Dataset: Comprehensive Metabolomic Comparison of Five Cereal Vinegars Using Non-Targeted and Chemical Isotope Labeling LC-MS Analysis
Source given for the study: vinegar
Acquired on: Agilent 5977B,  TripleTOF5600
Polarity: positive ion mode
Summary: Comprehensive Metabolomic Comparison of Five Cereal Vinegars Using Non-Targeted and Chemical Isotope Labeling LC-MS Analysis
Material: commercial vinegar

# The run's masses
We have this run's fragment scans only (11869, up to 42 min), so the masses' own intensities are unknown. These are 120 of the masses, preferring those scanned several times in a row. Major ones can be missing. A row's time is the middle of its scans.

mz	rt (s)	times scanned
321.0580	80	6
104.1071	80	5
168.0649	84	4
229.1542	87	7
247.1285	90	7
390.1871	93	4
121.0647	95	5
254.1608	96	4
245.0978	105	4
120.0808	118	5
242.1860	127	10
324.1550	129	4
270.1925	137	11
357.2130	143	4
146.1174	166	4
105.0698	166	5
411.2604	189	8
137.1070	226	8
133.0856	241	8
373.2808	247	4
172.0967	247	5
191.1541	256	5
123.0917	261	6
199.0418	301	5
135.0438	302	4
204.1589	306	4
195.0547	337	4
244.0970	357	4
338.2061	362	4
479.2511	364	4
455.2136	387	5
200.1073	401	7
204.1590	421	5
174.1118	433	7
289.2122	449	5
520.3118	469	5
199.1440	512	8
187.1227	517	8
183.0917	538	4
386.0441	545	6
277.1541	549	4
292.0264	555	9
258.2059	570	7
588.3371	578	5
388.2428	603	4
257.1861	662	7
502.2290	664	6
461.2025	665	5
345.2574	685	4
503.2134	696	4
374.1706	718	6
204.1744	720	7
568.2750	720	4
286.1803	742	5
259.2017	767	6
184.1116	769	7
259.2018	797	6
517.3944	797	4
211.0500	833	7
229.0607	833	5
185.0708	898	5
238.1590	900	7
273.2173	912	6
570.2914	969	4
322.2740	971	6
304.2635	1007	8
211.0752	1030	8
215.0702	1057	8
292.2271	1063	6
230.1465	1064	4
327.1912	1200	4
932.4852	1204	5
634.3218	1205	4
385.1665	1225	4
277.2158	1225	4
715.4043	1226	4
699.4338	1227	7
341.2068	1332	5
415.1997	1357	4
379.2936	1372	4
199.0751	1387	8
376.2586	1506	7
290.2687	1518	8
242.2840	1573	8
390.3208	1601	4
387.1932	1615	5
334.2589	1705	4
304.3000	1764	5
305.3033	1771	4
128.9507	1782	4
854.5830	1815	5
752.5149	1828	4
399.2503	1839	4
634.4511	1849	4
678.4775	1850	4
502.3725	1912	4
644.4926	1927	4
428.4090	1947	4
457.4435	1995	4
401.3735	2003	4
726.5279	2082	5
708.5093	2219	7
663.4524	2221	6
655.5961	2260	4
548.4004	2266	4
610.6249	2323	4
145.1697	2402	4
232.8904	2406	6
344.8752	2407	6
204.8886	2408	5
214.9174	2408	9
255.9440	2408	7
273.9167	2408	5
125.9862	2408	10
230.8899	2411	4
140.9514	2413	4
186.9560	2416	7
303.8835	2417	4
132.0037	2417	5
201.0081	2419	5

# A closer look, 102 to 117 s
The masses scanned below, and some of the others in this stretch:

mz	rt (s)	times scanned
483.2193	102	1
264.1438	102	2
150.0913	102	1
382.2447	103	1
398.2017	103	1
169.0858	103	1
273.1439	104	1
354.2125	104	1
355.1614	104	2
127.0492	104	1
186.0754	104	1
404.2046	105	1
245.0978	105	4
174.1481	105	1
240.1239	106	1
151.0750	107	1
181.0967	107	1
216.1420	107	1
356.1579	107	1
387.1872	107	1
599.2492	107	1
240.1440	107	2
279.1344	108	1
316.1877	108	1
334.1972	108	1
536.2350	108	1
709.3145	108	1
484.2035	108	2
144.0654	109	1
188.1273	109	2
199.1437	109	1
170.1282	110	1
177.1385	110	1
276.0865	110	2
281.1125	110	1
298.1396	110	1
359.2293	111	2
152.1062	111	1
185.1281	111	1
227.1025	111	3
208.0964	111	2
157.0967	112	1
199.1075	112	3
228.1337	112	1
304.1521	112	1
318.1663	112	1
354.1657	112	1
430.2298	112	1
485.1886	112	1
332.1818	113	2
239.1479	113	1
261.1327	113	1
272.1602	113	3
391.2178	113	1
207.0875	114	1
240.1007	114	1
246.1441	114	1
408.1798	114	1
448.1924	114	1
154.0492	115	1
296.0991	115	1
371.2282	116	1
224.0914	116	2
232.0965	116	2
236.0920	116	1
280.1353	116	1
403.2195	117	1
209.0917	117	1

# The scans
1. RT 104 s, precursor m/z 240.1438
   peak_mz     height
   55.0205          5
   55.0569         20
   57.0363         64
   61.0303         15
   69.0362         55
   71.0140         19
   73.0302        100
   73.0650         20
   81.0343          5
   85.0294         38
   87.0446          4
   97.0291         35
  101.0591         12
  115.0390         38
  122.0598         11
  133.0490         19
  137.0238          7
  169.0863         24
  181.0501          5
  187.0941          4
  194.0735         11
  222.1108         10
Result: C9H22NO6+; most likely C9H18O6 as [M+NH4]+. No structure assigned. Some main peaks are unassigned, so the spectrum may be mixed.

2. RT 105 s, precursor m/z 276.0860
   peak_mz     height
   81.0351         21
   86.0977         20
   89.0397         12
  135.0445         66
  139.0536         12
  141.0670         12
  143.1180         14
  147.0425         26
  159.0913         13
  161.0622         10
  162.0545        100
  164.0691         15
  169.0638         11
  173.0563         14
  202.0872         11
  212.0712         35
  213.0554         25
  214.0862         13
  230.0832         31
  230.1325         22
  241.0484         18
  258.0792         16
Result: C14H14NO5+; most likely C14H13NO5 as [M+H]+. No structure assigned. Estimated probability 0.89.
Peak assignments: 89.0397: C7H5+; 135.0445: C8H7O2+; 139.0536: C11H7+; 162.0545: C9H8NO2+; 169.0638: C12H9O+; 202.0872: C12H12NO2+ (loss of C2H2O3); 212.0712: C13H10NO2+ (loss of CH2O2 + H2O); 213.0554: C13H9O3+ (loss of CH5NO2); 214.0862: C13H12NO2+ (loss of CH2O3); 241.0484: C14H9O4+ (loss of H2O + NH3)

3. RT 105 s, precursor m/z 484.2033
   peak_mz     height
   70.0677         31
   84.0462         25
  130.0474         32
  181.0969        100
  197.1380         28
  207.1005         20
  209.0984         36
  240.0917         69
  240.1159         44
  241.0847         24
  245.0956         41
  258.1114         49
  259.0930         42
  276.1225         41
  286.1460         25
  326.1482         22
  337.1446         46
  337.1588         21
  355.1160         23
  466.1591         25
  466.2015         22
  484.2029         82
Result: C20H30N5O9+; most likely C20H29N5O9 as [M+H]+. No structure assigned. This scan alone may not settle the call. Estimated probability 0.76.
Peak assignments: 181.0969: C9H13N2O2+; 259.0930: C10H15N2O6+; 276.1225: C15H18NO4+; 286.1460: C17H20NO3+; 337.1588: C13H25N2O8+; 484.2029: precursor

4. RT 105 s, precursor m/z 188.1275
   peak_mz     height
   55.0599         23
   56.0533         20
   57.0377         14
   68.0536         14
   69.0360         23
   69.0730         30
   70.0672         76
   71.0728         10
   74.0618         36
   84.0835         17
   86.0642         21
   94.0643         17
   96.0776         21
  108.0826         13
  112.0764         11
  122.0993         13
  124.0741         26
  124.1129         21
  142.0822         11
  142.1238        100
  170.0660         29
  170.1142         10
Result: C9H18NO3+; most likely C9H17NO3 as [M+H]+. No structure assigned. Some main peaks are unassigned, so the spectrum may be mixed.

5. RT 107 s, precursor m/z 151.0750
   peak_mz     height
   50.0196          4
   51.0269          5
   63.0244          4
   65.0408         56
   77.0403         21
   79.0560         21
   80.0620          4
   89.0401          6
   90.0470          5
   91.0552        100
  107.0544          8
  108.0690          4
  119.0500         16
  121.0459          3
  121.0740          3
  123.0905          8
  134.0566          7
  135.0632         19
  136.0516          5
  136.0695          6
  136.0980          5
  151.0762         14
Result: The ion is C9H11O2+.

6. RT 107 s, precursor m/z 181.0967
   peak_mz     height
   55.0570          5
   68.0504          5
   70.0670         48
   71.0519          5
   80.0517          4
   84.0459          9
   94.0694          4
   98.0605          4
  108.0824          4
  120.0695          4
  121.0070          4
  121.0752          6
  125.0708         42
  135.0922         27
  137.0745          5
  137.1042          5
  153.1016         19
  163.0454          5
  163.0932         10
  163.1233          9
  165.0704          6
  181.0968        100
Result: The ion is C9H13N2O2+.

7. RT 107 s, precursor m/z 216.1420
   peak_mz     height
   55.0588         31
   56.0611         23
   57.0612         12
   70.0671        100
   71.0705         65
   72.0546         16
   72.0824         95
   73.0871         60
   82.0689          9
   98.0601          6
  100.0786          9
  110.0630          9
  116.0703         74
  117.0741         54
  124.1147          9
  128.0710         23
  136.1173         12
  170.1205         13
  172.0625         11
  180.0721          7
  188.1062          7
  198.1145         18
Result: The ion is C10H19N2O3+. What was isolated is the M+1 isotope of that ion.

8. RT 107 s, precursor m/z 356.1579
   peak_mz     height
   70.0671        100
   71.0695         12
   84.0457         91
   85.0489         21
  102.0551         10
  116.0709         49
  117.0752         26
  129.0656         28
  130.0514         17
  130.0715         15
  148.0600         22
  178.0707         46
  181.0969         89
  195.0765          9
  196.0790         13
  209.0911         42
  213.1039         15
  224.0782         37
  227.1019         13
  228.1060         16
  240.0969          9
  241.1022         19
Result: C14H27KN3O5+; most likely C14H27N3O5 as [M+K]+. No structure assigned. This ion alone may not settle the call. Estimated probability 0.85.
Peak assignments: 84.0457: C4H6NO+; 102.0551: C4H8NO2+; 116.0709: C5H10NO2+; 129.0656: C5H9N2O2+; 148.0600: C5H10NO4+; 178.0707: C6H12NO5+; 181.0969: C9H13N2O2+; 195.0765: C9H11N2O3+; 224.0782: C8H15KN3O2+; 227.1019: C10H15N2O4+

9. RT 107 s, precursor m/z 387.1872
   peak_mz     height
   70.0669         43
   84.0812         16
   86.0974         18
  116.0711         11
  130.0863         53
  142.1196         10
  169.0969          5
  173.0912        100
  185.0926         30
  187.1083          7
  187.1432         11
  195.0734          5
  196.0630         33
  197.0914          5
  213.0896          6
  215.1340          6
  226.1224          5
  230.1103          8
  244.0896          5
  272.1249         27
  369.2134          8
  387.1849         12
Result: C16H27N4O7+; most likely C16H26N4O7 as [M+H]+. No structure assigned. Estimated probability 0.87.
Peak assignments: 84.0812: C5H10N+; 86.0974: C5H12N+; 116.0711: C5H10NO2+; 130.0863: C6H12NO2+; 169.0969: C8H13N2O2+; 173.0912: C7H13N2O3+; 185.0926: C8H13N2O3+; 187.1083: C8H15N2O3+; 187.1432: C9H19N2O2+; 195.0734: C4H11N4O5+; 197.0914: C9H13N2O3+; 213.0896: C14H13O2+; 226.1224: C15H16NO+; 272.1249: C11H18N3O5+; 387.1849: precursor

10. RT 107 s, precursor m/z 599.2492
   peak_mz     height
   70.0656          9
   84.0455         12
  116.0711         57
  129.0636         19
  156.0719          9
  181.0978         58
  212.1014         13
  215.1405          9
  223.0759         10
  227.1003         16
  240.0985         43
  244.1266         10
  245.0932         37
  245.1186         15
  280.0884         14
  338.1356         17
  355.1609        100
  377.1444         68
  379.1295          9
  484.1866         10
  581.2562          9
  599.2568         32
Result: Fragments with one fitting formula: 116.0711 C5H10NO2+, 84.0455 C4H6NO+, 70.0656 C4H8N+.

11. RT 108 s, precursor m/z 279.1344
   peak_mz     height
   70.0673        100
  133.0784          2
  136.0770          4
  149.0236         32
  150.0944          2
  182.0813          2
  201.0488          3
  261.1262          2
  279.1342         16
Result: Tentative composition C14H19N2O4+. The call may need more than this one scan. Some main peaks are unassigned, so the spectrum may be mixed.

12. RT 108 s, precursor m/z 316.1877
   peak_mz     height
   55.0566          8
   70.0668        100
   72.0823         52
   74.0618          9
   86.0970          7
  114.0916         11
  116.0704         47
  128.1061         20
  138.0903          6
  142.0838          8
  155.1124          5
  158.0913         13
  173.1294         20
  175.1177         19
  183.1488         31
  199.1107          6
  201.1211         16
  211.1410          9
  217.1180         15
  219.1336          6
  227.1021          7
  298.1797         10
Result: C14H26N3O5+; most likely C14H25N3O5 as [M+H]+. No structure assigned.

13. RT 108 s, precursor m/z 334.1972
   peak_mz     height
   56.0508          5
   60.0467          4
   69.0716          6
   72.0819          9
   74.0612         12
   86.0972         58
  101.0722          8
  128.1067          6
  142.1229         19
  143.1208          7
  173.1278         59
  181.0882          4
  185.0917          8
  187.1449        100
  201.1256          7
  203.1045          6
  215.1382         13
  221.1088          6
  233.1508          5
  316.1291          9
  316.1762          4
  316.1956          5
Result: Tentatively Leu-Thr-Thr, CC(C)CC(N)C(=O)NC(C(=O)NC(C(=O)O)C(C)O)C(C)O or a related isomer (C14H27N3O6, [M+H]+). Estimated probability 0.51.
Chance of each structure for C14H27N3O6 [M+H]+: Leu-Thr-Thr, CC(C)CC(N)C(=O)NC(C(=O)NC(C(=O)O)C(C)O)C(C)O, p=28%; Ile-Thr-Thr, CCC(C)C(N)C(=O)NC(C(=O)NC(C(=O)O)C(C)O)C(C)O, p=8%; other, p=64%
Peak assignments: 72.0819: C4H10N+; 74.0612: C3H8NO+; 86.0972: C5H12N+; 101.0722: C4H9N2O+; 128.1067: C7H14NO+; 142.1229: C8H16NO+; 173.1278: C8H17N2O2+; 185.0917: C8H13N2O3+; 187.1449: C9H19N2O2+; 215.1382: C10H19N2O3+; 233.1508: C10H21N2O4+

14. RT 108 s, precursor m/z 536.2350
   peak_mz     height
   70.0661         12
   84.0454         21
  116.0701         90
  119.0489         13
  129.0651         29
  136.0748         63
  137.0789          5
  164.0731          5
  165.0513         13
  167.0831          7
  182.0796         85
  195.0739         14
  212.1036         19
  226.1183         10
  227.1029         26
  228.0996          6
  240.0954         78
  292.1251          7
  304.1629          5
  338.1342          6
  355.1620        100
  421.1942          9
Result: C24H34N5O9+; most likely C24H33N5O9 as [M+H]+. No structure assigned. Estimated probability 0.98.
Peak assignments: 70.0661: C4H8N+; 84.0454: C4H6NO+; 116.0701: C5H10NO2+; 119.0489: C8H7O+; 129.0651: C5H9N2O2+; 165.0513: C4H9N2O5+; 212.1036: C9H14N3O3+; 226.1183: C10H16N3O3+; 227.1029: C10H15N2O4+; 292.1251: C9H18N5O6+; 304.1629: C11H22N5O5+; 338.1342: C15H20N3O6+; 355.1620: C15H23N4O6+

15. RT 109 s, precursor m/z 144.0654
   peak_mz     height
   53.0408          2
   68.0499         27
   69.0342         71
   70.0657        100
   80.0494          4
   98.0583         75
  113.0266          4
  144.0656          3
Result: The ion is C6H10NO3+. Estimated probability 1.00.
Chance of each structure for C6H9NO3 [M+H]+: 2-(2-methylprop-2-enoylamino)acetic acid, C=C(C)C(=O)NCC(=O)O, p=18%; 2-Butenoylglycine, CC=CC(=O)NCC(=O)O, p=8%; other, p=74%
Peak assignments: 68.0499: C4H6N+ (loss of C2H4O3); 69.0342: C4H5O+ (loss of C2H5NO2); 70.0657: C4H8N+ (loss of C2H2O3); 144.0656: precursor

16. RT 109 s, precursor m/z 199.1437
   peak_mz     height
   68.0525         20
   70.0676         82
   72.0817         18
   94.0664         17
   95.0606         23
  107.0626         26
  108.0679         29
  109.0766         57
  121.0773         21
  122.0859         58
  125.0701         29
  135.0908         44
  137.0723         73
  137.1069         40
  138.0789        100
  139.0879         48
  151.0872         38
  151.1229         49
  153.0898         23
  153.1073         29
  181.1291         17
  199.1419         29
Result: Tentative composition C10H19N2O2+. Estimated probability 0.65.
Peak assignments: 72.0817: C4H10N+; 94.0664: C6H8N+; 95.0606: C5H7N2+; 109.0766: C6H9N2+ (loss of C4H10O2); 121.0773: C7H9N2+; 125.0701: C6H9N2O+ (loss of C4H10O); 135.0908: C8H11N2+; 137.0723: C7H9N2O+; 137.1069: C8H13N2+ (loss of C2H6O2); 139.0879: C7H11N2O+ (loss of C3H8O); 151.0872: C8H11N2O+; 151.1229: C9H15N2+ (loss of CH4O2); 153.0898: C9H13O2+ (loss of CH6N2); 199.1419: precursor

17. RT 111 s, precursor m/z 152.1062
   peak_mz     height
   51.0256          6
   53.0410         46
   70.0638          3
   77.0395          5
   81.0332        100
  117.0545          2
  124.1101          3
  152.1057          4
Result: Tentative composition C9H14NO+. Estimated probability 0.56.
Peak assignments: 77.0395: C6H5+ (loss of C3H9NO); 81.0332: C5H5O+ (loss of C4H9N); 152.1057: precursor

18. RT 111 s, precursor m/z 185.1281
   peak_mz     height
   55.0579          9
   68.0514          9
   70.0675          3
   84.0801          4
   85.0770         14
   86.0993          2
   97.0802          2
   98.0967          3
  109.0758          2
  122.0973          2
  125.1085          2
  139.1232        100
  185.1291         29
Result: C9H17N2O2+; most likely C9H16N2O2 as [M+H]+. No structure assigned. Estimated probability 0.98. Class: Carboxylic acids and derivatives.
Chance of each structure for C9H16N2O2 [M+H]+: 2-(3-cyanopropylamino)-3-methylbutanoic acid, CC(C)C(NCCCC#N)C(=O)O, p=46%; other, p=54%
Peak assignments: 85.0770: C4H9N2+; 139.1232: C8H15N2+ (loss of CH2O2); 185.1291: precursor

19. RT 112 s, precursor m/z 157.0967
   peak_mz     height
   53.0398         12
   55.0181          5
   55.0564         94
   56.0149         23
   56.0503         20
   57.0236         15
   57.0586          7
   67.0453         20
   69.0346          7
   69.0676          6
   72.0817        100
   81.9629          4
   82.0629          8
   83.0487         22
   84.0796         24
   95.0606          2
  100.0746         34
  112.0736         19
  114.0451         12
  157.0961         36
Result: C7H13N2O2+; most likely C7H12N2O2 as [M+H]+. No structure assigned. Estimated probability 0.90.
Chance of each structure for C7H12N2O2 [M+H]+: 3,5,5-trimethyl-1,3-diazinane-2,4-dione, CN1C(=O)NCC(C)(C)C1=O, p=5%; 3-methyl-5-propan-2-ylimidazolidine-2,4-dione, CC(C)C1NC(=O)N(C)C1=O, p=5%; 1,6,6-trimethyl-1,3-diazinane-2,4-dione, CN1C(=O)NC(=O)CC1(C)C, p=4%; other, p=86%
Peak assignments: 53.0398: C4H5+; 55.0181: C3H3O+; 56.0503: C3H6N+; 69.0346: C4H5O+ (loss of C3H8N2O); 72.0817: C4H10N+ (loss of C3H3NO2); 83.0487: C5H7O+ (loss of C2H6N2O); 84.0796: C5H10N+ (loss of C2H3NO2); 100.0746: C5H10NO+ (loss of C2H3NO); 157.0961: precursor

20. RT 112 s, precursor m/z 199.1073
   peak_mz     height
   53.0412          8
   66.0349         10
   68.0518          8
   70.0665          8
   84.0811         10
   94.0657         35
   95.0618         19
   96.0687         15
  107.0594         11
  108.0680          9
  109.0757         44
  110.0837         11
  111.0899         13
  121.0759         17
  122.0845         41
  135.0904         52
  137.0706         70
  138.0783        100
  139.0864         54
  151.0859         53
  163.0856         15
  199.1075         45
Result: C9H15N2O3+; most likely C9H14N2O3 as [M+H]+. No structure assigned. Estimated probability 1.00. Class: Diazines.
Peak assignments: 66.0349: C4H4N+; 70.0665: C4H8N+; 84.0811: C5H10N+; 94.0657: C6H8N+; 107.0594: C6H7N2+ (loss of C3H8O3); 109.0757: C6H9N2+ (loss of C3H6O3); 121.0759: C7H9N2+ (loss of C2H6O3); 137.0706: C7H9N2O+ (loss of C2H6O2); 139.0864: C7H11N2O+ (loss of C2H4O2); 151.0859: C8H11N2O+ (loss of CH4O2); 163.0856: C9H11N2O+ (loss of 2 H2O); 199.1075: precursor

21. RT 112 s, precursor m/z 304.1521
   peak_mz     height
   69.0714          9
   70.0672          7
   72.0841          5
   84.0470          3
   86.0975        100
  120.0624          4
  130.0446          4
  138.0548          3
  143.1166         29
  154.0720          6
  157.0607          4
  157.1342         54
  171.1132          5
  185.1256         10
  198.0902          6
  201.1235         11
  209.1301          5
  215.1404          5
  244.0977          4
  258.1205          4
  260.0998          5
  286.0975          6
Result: C12H22N3O6+; most likely C12H21N3O6 as [M+H]+. No structure assigned. Estimated probability 0.93.
Chance of each structure for C12H21N3O6 [M+H]+: Gly-Ile-Asp, CCC(C)C(NC(=O)CN)C(=O)NC(CC(=O)O)C(=O)O, p=10%; Gly-Leu-Asp, CC(C)CC(NC(=O)CN)C(=O)NC(CC(=O)O)C(=O)O, p=6%; other, p=84%
Peak assignments: 86.0975: C5H12N+; 154.0720: C4H12NO5+; 157.0607: C6H9N2O3+; 157.1342: C8H17N2O+; 171.1132: C8H15N2O2+; 201.1235: C9H17N2O3+; 209.1301: C11H17N2O2+ (loss of CH5NO4); 215.1404: C10H19N2O3+ (loss of C2H3NO3)

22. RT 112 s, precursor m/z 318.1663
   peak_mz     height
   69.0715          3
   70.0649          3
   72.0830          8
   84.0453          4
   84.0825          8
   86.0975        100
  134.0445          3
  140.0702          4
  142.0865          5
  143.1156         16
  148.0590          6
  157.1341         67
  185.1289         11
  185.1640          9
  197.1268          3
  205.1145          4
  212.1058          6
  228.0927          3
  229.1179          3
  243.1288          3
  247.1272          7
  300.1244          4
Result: C13H24N3O6+; most likely C13H23N3O6 as [M+H]+. No structure assigned. Estimated probability 0.95.
Peak assignments: 84.0453: C4H6NO+; 86.0975: C5H12N+; 142.0865: C7H12NO2+; 157.1341: C8H17N2O+; 185.1289: C9H17N2O2+; 185.1640: C10H21N2O+; 247.1272: C10H19N2O5+ (loss of C3H5NO)

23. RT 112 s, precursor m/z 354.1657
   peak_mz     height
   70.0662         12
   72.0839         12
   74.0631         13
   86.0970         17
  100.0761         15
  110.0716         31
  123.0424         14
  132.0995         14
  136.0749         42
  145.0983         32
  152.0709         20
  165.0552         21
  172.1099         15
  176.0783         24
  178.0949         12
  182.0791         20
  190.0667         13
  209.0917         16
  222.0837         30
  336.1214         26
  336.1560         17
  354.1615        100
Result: Losses from the precursor: H2O to 336.1560. Fragments with one fitting formula: 86.0970 C5H12N+, 70.0662 C4H8N+. Possible markers: 86.0970 (leucine or isoleucine immonium), 70.0662 (proline immonium). Candidate ion formulas, none certain: C16H24N3O6+, score 0.44.

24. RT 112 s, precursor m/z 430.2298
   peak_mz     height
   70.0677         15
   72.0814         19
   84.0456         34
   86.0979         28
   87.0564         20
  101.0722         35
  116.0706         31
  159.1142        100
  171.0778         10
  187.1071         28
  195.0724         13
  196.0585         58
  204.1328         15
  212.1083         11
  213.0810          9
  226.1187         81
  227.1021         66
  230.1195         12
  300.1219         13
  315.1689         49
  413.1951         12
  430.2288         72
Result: C18H32N5O7+; most likely C18H31N5O7 as [M+H]+. No structure assigned. Estimated probability 0.97. Class: Carboxylic acids and derivatives.
Peak assignments: 72.0814: C4H10N+; 84.0456: C4H6NO+; 87.0564: C3H7N2O+; 101.0722: C4H9N2O+; 116.0706: C5H10NO2+; 159.1142: C7H15N2O2+; 171.0778: C7H11N2O3+; 187.1071: C8H15N2O3+; 195.0724: C4H11N4O5+; 204.1328: C8H18N3O3+; 212.1083: C14H14NO+; 226.1187: C10H16N3O3+; 227.1021: C10H15N2O4+; 230.1195: C14H16NO2+; 430.2288: precursor

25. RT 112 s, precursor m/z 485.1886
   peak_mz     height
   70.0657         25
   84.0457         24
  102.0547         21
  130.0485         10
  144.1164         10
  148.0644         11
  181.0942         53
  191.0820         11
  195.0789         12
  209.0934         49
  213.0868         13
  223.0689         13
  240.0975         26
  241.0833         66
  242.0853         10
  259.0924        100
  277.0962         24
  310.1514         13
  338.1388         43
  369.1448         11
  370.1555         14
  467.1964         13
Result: Fragments with one fitting formula: 102.0547 C4H8NO2+, 84.0457 C4H6NO+, 70.0657 C4H8N+. Possible markers: 84.0457 (glutamate or glutamine fragment), 70.0657 (proline immonium).

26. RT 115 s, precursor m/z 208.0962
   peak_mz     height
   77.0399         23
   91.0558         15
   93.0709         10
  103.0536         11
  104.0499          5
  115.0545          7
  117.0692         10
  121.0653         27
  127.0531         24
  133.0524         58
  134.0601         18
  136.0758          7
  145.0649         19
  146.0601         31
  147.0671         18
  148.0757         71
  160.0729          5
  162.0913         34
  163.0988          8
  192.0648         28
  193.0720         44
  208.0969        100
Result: The ion is C11H14NO3+. Estimated probability 1.00.
Peak assignments: 77.0399: C6H5+; 93.0709: C7H9+; 103.0536: C8H7+; 104.0499: C7H6N+; 115.0545: C9H7+ (loss of C2H7NO3); 117.0692: C9H9+ (loss of C2H5NO3); 121.0653: C8H9O+ (loss of C3H5NO2); 127.0531: C10H7+; 134.0601: C8H8NO+ (loss of C3H6O2); 136.0758: C8H10NO+ (loss of C3H4O2); 145.0649: C10H9O+ (loss of CH5NO2); 146.0601: C9H8NO+ (loss of C2H6O2); 148.0757: C9H10NO+ (loss of C2H4O2); 162.0913: C10H12NO+ (loss of CH2O2); 192.0648: C10H10NO3+ (loss of CH4); 208.0969: precursor

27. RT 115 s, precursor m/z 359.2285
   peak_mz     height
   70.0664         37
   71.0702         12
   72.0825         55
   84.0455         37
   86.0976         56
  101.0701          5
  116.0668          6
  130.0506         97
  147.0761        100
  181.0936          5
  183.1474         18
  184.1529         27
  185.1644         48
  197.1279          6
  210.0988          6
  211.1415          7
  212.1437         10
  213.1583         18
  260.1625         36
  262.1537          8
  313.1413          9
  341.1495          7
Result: Tentatively Leu-Val-Gln, CC(C)CC(N)C(=O)NC(C(=O)NC(CCC(N)=O)C(=O)O)C(C)C or a related isomer (C16H30N4O5, [M+H]+). Estimated probability 0.51. Class: Polypeptides.
Peak assignments: 70.0664: C4H8N+; 84.0455: C4H6NO+; 86.0976: C5H12N+; 101.0701: C4H9N2O+; 130.0506: C5H8NO3+; 147.0761: C5H11N2O3+; 181.0936: C4H13N4O4+; 185.1644: C10H21N2O+; 197.1279: C10H17N2O2+; 211.1415: C6H19N4O4+; 212.1437: C15H18N+; 213.1583: C11H21N2O2+; 262.1537: C14H20N3O2+

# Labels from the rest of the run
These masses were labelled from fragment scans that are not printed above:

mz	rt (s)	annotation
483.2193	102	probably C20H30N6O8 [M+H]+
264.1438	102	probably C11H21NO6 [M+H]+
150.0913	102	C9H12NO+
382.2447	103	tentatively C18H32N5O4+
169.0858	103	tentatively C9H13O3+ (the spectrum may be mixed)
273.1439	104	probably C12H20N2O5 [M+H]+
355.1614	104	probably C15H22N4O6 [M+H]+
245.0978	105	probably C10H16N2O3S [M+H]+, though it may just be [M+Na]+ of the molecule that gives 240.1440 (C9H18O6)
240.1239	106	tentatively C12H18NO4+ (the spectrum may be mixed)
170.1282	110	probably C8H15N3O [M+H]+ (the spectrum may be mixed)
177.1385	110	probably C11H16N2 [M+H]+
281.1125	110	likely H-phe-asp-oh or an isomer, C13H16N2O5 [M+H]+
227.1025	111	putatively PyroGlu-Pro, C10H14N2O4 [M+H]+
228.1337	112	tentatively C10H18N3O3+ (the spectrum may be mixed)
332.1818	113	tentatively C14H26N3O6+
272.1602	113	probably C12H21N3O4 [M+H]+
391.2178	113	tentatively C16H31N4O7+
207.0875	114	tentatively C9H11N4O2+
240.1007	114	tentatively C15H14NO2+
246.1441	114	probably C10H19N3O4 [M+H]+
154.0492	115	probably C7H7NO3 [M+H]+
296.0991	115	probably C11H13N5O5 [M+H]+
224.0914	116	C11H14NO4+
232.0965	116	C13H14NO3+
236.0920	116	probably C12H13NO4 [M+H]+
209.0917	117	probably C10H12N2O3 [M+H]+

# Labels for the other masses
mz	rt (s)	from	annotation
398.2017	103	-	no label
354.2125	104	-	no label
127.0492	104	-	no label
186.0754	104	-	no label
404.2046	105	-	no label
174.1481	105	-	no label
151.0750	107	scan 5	probably C9H11O2+
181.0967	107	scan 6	probably C9H13N2O2+
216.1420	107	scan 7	perhaps an isotope peak of C10H19N2O3+
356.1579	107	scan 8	probably C14H27N3O5 [M+K]+
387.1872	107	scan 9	probably C16H26N4O7 [M+H]+
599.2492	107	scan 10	no label
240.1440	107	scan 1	probably C9H18O6 [M+NH4]+ (the spectrum may be mixed)
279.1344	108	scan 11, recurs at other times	tentatively C14H19N2O4+ (the spectrum may be mixed) (perhaps background, or a peak's tail)
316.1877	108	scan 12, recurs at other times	probably C14H25N3O5 [M+H]+ (perhaps background, or a peak's tail)
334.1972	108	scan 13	tentatively Leu-Thr-Thr or an isomer, C14H27N3O6 [M+H]+
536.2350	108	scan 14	probably C24H33N5O9 [M+H]+
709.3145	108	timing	probably [2M+H]+ of the molecule that gives 355.1614 (C15H22N4O6)
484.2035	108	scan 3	probably C20H29N5O9 [M+H]+
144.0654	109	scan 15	C6H10NO3+
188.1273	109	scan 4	probably C9H17NO3 [M+H]+ (the spectrum may be mixed)
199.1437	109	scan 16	tentatively C10H19N2O2+
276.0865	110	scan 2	probably C14H13NO5 [M+H]+
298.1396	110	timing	probably [M+NH4]+ of the molecule that gives 281.1125 (likely H-phe-asp-oh or an isomer)
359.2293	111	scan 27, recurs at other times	tentatively Leu-Val-Gln or an isomer, C16H30N4O5 [M+H]+ (perhaps background, or a peak's tail)
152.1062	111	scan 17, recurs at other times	tentatively C9H14NO+ (perhaps background, or a peak's tail)
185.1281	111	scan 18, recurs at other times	probably C9H16N2O2 [M+H]+ (perhaps background, or a peak's tail)
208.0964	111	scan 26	C11H14NO3+
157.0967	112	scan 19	probably C7H12N2O2 [M+H]+
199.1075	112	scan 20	probably C9H14N2O3 [M+H]+
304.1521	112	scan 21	probably C12H21N3O6 [M+H]+
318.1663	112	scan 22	probably C13H23N3O6 [M+H]+
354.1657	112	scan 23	no label
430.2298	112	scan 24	probably C18H31N5O7 [M+H]+
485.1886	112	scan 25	no label
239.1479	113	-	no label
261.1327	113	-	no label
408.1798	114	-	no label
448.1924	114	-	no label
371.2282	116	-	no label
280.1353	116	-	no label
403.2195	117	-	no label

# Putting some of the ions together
- At 104 s, 2 masses probably come from one molecule, C15H22N4O6: 355.1614 [M+H]+ and 709.3145 [2M+H]+.
- At 110 s, 2 masses probably come from one molecule, likely H-phe-asp-oh or an isomer (C13H16N2O5): 281.1125 [M+H]+ and 298.1396 [M+NH4]+.